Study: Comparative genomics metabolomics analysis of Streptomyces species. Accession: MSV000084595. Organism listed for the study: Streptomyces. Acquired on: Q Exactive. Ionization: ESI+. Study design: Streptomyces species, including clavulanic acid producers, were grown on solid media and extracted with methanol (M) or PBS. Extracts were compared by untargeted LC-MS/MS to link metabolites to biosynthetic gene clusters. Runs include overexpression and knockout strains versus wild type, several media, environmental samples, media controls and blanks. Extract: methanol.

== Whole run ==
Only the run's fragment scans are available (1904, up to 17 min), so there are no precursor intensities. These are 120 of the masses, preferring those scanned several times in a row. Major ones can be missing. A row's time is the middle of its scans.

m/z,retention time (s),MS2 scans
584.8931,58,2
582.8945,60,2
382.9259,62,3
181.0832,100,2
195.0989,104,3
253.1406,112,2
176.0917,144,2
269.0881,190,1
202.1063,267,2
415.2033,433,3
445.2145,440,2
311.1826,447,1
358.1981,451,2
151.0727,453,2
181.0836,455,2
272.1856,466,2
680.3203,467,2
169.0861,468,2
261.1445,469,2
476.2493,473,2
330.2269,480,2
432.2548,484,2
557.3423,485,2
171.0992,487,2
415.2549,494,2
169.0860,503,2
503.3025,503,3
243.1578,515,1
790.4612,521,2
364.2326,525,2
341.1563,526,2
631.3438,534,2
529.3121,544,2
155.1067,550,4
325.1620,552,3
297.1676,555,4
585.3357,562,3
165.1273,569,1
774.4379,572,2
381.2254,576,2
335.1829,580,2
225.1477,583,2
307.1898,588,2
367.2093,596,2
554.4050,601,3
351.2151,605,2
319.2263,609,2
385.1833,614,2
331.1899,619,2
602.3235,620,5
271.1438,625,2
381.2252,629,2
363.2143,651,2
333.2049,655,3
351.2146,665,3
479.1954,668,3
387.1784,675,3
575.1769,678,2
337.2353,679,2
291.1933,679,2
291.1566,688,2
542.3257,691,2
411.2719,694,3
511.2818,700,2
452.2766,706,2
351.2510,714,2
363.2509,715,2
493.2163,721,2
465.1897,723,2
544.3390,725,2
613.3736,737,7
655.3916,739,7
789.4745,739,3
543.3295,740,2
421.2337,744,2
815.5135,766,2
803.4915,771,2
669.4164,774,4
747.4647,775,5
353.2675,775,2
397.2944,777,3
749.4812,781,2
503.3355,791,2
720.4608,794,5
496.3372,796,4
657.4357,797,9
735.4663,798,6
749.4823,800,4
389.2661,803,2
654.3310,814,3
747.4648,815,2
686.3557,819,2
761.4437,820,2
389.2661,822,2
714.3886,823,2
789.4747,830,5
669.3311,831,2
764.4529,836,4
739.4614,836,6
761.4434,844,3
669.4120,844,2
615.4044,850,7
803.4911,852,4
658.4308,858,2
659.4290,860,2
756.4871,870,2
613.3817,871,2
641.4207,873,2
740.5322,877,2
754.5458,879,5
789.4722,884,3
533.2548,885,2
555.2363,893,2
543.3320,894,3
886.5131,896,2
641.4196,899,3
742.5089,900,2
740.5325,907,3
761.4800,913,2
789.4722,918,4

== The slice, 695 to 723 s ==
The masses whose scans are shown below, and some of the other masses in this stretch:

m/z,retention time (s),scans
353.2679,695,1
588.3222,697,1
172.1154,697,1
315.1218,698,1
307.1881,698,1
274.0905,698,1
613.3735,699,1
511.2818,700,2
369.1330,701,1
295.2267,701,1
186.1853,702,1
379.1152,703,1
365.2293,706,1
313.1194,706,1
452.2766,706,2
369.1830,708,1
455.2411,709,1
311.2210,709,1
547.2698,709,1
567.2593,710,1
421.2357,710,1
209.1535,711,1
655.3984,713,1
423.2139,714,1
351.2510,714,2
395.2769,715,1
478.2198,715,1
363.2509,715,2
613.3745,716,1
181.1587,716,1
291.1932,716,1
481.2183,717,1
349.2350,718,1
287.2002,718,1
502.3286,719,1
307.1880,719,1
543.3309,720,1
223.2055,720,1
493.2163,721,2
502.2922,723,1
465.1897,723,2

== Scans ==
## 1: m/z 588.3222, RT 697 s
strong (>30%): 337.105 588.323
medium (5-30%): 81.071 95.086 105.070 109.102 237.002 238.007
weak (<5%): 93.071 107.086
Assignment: By mass alone: 109.102 C8H13+, 105.070 C8H9+, 95.086 C7H11+. No confident formula. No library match.

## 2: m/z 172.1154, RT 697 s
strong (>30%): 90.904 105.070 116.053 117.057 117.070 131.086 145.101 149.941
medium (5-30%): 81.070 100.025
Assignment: Ion formula probably C9H18NS+. This spectrum alone may not be enough to confirm it. Much of the strong signal is not assigned to this ion.

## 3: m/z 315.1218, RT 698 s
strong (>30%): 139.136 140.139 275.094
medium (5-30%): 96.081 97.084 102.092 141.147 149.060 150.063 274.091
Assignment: By mass alone: 102.092 C5H12NO+, 96.081 C6H10N+. No confident formula. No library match.

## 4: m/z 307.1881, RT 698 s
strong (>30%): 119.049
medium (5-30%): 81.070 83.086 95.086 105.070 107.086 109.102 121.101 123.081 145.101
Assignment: Ion C16H28NaO4+, likely [M+Na]+ of C16H28O4; structure open. (p = 0.81).
Peaks: 145.101 C11H13+; 123.081 C8H11O+; 121.101 C9H13+; 119.049 C8H7O+; 109.102 C8H13+; 107.086 C8H11+; 105.070 C8H9+; 95.086 C7H11+; 83.086 C6H11+; 81.070 C6H9+

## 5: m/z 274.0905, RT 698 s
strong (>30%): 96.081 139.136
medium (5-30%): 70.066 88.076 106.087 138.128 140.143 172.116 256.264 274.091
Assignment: By mass alone: 106.087 C4H12NO2+, 96.081 C6H10N+, 88.076 C4H10NO+. No confident formula. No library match.

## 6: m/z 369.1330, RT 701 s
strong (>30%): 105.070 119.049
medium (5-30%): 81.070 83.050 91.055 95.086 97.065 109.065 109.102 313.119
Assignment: Precursor ion composition C21H21O6+; no structure assigned.
Peaks: 119.049 C8H7O+; 109.102 C8H13+; 109.065 C7H9O+; 105.070 C8H9+; 97.065 C6H9O+; 95.086 C7H11+; 91.055 C7H7+; 83.050 C5H7O+; 81.070 C6H9+

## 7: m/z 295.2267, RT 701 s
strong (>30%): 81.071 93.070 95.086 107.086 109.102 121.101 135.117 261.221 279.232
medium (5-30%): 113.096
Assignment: The ion is C18H31O3+. (p = 1.00).
Peaks: 135.117 C10H15+; 121.101 C9H13+; 113.096 C7H13O+; 109.102 C8H13+; 107.086 C8H11+; 95.086 C7H11+; 93.070 C7H9+; 81.071 C6H9+

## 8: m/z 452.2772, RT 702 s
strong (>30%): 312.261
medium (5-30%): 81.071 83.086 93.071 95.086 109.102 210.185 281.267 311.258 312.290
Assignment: The ion is C21H43NO7P+. This scan alone may not settle the call.

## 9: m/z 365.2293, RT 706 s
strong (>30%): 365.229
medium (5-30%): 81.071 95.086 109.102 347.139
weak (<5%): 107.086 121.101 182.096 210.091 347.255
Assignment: By mass alone: 121.101 C9H13+, 109.102 C8H13+, 107.086 C8H11+, 95.086 C7H11+, 81.071 C6H9+. No confident formula. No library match.

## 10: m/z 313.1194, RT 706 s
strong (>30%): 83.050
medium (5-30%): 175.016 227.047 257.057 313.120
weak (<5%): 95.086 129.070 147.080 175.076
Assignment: Losses from the precursor: C4H8 to 257.057. By mass alone: 83.050 C5H7O+. Tentative formulas, best first: C15H22O5P+, score 0.31. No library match.

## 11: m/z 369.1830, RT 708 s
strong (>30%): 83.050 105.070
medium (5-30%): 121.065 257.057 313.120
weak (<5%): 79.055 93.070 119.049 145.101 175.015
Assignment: By mass alone: 121.065 C8H9O+, 105.070 C8H9+, 83.050 C5H7O+. No confident formula. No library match.

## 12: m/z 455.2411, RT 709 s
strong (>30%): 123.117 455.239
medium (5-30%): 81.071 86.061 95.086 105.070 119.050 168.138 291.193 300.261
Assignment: By mass alone: 123.117 C9H15+, 105.070 C8H9+, 95.086 C7H11+, 86.061 C4H8NO+, 81.071 C6H9+. No confident formula. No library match.

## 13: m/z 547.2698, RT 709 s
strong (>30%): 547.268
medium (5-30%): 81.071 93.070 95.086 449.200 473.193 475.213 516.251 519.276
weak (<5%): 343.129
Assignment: Losses from the precursor: CO to 519.276. By mass alone: 95.086 C7H11+, 93.070 C7H9+, 81.071 C6H9+. No confident formula. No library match.

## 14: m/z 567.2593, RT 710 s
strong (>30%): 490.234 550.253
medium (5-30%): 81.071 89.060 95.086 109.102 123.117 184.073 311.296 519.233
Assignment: By mass alone: 123.117 C9H15+, 109.102 C8H13+, 95.086 C7H11+, 89.060 C4H9O2+, 81.071 C6H9+. No confident formula. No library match.

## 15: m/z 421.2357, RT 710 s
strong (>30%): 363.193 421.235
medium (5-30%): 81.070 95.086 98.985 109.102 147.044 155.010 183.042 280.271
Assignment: Ion formula probably C20H38O7P+. (p = 0.58).
Peaks: 421.235 precursor; 183.042 C5H12O5P+; 155.010 C3H8O5P+; 147.044 C9H7O2+; 109.102 C8H13+; 98.985 H4O4P+; 95.086 C7H11+; 81.070 C6H9+

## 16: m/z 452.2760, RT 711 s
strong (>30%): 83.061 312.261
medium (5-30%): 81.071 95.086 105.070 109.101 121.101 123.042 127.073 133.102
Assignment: Ion formula probably C21H43NO7P+. This scan alone may not settle the call. (p = 0.73).
Peaks: 133.102 C10H13+; 121.101 C9H13+; 109.101 C8H13+; 105.070 C8H9+; 95.086 C7H11+; 81.071 C6H9+

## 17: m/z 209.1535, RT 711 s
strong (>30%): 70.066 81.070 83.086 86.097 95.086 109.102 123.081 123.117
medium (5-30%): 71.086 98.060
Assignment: By mass alone: 123.117 C9H15+, 123.081 C8H11O+, 109.102 C8H13+, 95.086 C7H11+, 86.097 C5H12N+, 83.086 C6H11+, 81.070 C6H9+, 71.086 C5H11+. No confident formula. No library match.

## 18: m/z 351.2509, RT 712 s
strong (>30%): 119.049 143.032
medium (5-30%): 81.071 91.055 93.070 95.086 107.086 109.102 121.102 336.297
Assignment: By mass alone: 121.102 C9H13+, 109.102 C8H13+, 107.086 C8H11+, 95.086 C7H11+, 93.070 C7H9+, 91.055 C7H7+, 81.071 C6H9+. Tentative formulas, best first: C19H36NaO4+, score 0.09. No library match.

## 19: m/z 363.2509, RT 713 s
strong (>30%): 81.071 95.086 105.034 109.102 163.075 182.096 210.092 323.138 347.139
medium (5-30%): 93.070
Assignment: Ion formula probably C20H36NaO4+. This ion alone may not settle the call. (p = 0.65).
Peaks: 163.075 C10H11O2+; 109.102 C8H13+; 105.034 C7H5O+; 95.086 C7H11+; 93.070 C7H9+; 81.071 C6H9+

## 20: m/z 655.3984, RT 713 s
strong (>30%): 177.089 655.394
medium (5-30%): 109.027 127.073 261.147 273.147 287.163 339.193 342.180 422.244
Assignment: No confident formula. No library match.

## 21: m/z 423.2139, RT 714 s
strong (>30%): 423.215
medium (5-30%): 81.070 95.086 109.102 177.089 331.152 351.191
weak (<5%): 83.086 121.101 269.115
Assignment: Tentative formulas, best first: C24H32NaO5+, score 0.52. The first would be C24H32O5 as [M+Na]+. If C24H32NaO5+: fragments: 331.152 C17H24NaO5+, 269.115 C15H18NaO3+, 177.089 C9H14NaO2+, 121.101 C9H13+, 109.102 C8H13+, 95.086 C7H11+, 83.086 C6H11+, 81.070 C6H9+. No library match.

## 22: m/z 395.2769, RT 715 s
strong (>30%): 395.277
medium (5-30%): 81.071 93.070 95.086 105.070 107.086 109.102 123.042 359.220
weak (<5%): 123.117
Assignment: Ion formula probably C19H35N6O3+. This ion alone may not settle the call. (p = 0.88).
Peaks: 395.277 precursor; 123.117 C9H15+; 109.102 C8H13+; 107.086 C8H11+; 105.070 C8H9+; 95.086 C7H11+; 93.070 C7H9+; 81.071 C6H9+

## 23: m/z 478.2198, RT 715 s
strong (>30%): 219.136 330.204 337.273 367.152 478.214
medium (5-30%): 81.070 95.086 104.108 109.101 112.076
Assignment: By mass alone: 112.076 C6H10NO+, 109.101 C8H13+, 104.108 C5H14NO+, 95.086 C7H11+, 81.070 C6H9+. No confident formula. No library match.

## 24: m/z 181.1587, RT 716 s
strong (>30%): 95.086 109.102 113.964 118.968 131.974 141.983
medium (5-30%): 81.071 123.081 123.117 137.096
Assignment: Ion C12H21O+, likely [M+H]+ of C12H20O; structure open. Much of the strong signal is not assigned to this ion.

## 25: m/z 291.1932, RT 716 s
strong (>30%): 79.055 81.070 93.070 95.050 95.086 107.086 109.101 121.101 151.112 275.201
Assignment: Ion formula probably C16H28NaO3+. May be an in-source fragment. (p = 0.74).
Peaks: 151.112 C10H15O+; 121.101 C9H13+; 109.101 C8H13+; 107.086 C8H11+; 95.086 C7H11+; 95.050 C6H7O+; 93.070 C7H9+; 81.070 C6H9+; 79.055 C6H7+

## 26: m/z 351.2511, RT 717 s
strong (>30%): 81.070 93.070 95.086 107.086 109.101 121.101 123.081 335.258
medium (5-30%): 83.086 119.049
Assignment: By mass alone: 123.081 C8H11O+, 121.101 C9H13+, 109.101 C8H13+, 107.086 C8H11+, 95.086 C7H11+, 93.070 C7H9+, 83.086 C6H11+, 81.070 C6H9+. No confident formula. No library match.

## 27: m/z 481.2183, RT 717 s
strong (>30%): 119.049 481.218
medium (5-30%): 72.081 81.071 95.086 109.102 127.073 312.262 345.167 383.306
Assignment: By mass alone: 109.102 C8H13+, 95.086 C7H11+, 72.081 C4H10N+. No confident formula. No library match.

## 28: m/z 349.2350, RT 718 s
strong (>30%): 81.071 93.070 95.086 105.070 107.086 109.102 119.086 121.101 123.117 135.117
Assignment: Ion formula probably C19H34NaO4+. This ion alone may not settle the call. (p = 0.80).
Peaks: 135.117 C10H15+; 123.117 C9H15+; 121.101 C9H13+; 119.086 C9H11+; 109.102 C8H13+; 107.086 C8H11+; 105.070 C8H9+; 95.086 C7H11+; 93.070 C7H9+; 81.071 C6H9+

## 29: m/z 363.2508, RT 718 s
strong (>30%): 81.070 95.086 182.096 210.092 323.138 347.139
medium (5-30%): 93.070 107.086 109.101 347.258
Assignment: By mass alone: 109.101 C8H13+, 107.086 C8H11+, 95.086 C7H11+, 93.070 C7H9+, 81.070 C6H9+. No confident formula. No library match.

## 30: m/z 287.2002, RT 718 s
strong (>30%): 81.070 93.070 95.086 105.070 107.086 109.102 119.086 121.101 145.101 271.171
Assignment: The ion is C19H27O2+. (p = 0.98).
Peaks: 145.101 C11H13+; 121.101 C9H13+; 119.086 C9H11+; 109.102 C8H13+; 107.086 C8H11+; 105.070 C8H9+; 95.086 C7H11+; 93.070 C7H9+; 81.070 C6H9+

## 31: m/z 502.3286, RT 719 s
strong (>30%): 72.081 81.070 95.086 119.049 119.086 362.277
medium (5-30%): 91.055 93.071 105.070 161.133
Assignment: Ion formula probably C26H49NO6P+. This ion alone may not settle the call. (p = 0.57).
Peaks: 161.133 C12H17+; 119.086 C9H11+; 119.049 C8H7O+; 105.070 C8H9+; 95.086 C7H11+; 93.071 C7H9+; 91.055 C7H7+; 81.070 C6H9+; 72.081 C4H10N+

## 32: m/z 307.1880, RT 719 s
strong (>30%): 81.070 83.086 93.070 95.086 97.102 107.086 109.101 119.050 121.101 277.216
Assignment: Ion C16H28NaO4+, likely [M+Na]+ of C16H28O4; structure open. (p = 0.80).
Peaks: 121.101 C9H13+; 119.050 C8H7O+; 109.101 C8H13+; 107.086 C8H11+; 97.102 C7H13+; 95.086 C7H11+; 93.070 C7H9+; 83.086 C6H11+; 81.070 C6H9+

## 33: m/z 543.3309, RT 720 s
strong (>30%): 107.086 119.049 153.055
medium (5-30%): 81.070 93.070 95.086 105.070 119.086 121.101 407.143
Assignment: Tentative formulas, best first: C32H47O7+, score 0.74. The first would be C32H46O7 as [M+H]+. If C32H47O7+: fragment formulas: 153.055 C8H9O3+, 121.101 C9H13+, 119.086 C9H11+, 119.049 C8H7O+, 107.086 C8H11+, 105.070 C8H9+, 95.086 C7H11+, 93.070 C7H9+, 81.070 C6H9+. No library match. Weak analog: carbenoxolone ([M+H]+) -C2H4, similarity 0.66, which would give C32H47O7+.

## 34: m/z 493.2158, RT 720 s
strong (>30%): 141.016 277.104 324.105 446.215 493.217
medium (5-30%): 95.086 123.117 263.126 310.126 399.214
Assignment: Ion C22H34N2NaO9+, likely [M+Na]+ of C22H34N2O9; structure open. (p = 0.77).
Peaks: 493.217 precursor; 399.214 C19H31N2O7+ (C3H3NaO2 lost); 324.105 C13H19NNaO7+; 310.126 C13H21NNaO6+; 263.126 C13H20NaO4+; 141.016 C4H6NaO4+; 123.117 C9H15+; 95.086 C7H11+

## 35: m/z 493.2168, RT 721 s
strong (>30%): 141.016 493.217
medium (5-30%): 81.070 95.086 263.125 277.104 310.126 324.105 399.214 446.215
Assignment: Ion C22H34N2NaO9+, likely [M+Na]+ of C22H34N2O9; structure open. (p = 0.77).
Peaks: 493.217 precursor; 399.214 C19H31N2O7+ (C3H3NaO2 lost); 324.105 C13H19NNaO7+; 310.126 C13H21NNaO6+; 277.104 C10H17N2O7+; 263.125 C10H19N2O6+; 141.016 C4H6NaO4+; 95.086 C7H11+; 81.070 C6H9+

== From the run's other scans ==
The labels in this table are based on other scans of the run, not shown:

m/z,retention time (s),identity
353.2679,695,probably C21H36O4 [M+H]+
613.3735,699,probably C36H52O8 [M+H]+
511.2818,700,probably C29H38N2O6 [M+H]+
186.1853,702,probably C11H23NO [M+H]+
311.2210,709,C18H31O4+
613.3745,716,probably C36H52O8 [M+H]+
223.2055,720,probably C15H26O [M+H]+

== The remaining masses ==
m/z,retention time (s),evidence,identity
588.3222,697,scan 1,unknown
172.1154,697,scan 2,tentatively C9H18NS+ (the spectrum may be mixed)
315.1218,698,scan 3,unknown
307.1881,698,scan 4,probably C16H28O4 [M+Na]+
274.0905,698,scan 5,unknown
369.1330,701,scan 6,C21H21O6+
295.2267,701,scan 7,C18H31O3+
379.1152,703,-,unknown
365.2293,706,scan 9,unknown
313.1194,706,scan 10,unknown
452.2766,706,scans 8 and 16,probably C21H43NO7P+
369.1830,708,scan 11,unknown
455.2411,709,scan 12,unknown
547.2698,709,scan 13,unknown
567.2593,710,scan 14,unknown
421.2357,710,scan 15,tentatively C20H38O7P+
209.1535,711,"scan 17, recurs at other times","unknown (perhaps background, or a peak's tail)"
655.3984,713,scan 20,unknown
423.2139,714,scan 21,unknown
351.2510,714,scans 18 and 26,unknown
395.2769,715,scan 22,tentatively C19H35N6O3+
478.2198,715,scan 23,unknown
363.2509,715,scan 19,tentatively C20H36NaO4+
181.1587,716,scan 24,probably C12H20O [M+H]+ (the spectrum may be mixed)
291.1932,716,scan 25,tentatively C16H28NaO3+
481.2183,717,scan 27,unknown
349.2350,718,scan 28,tentatively C19H34NaO4+
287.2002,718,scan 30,C19H27O2+
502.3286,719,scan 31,tentatively C26H49NO6P+
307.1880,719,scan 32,probably C16H28O4 [M+Na]+
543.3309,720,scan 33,unknown
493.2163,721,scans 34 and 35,probably C22H34N2O9 [M+Na]+
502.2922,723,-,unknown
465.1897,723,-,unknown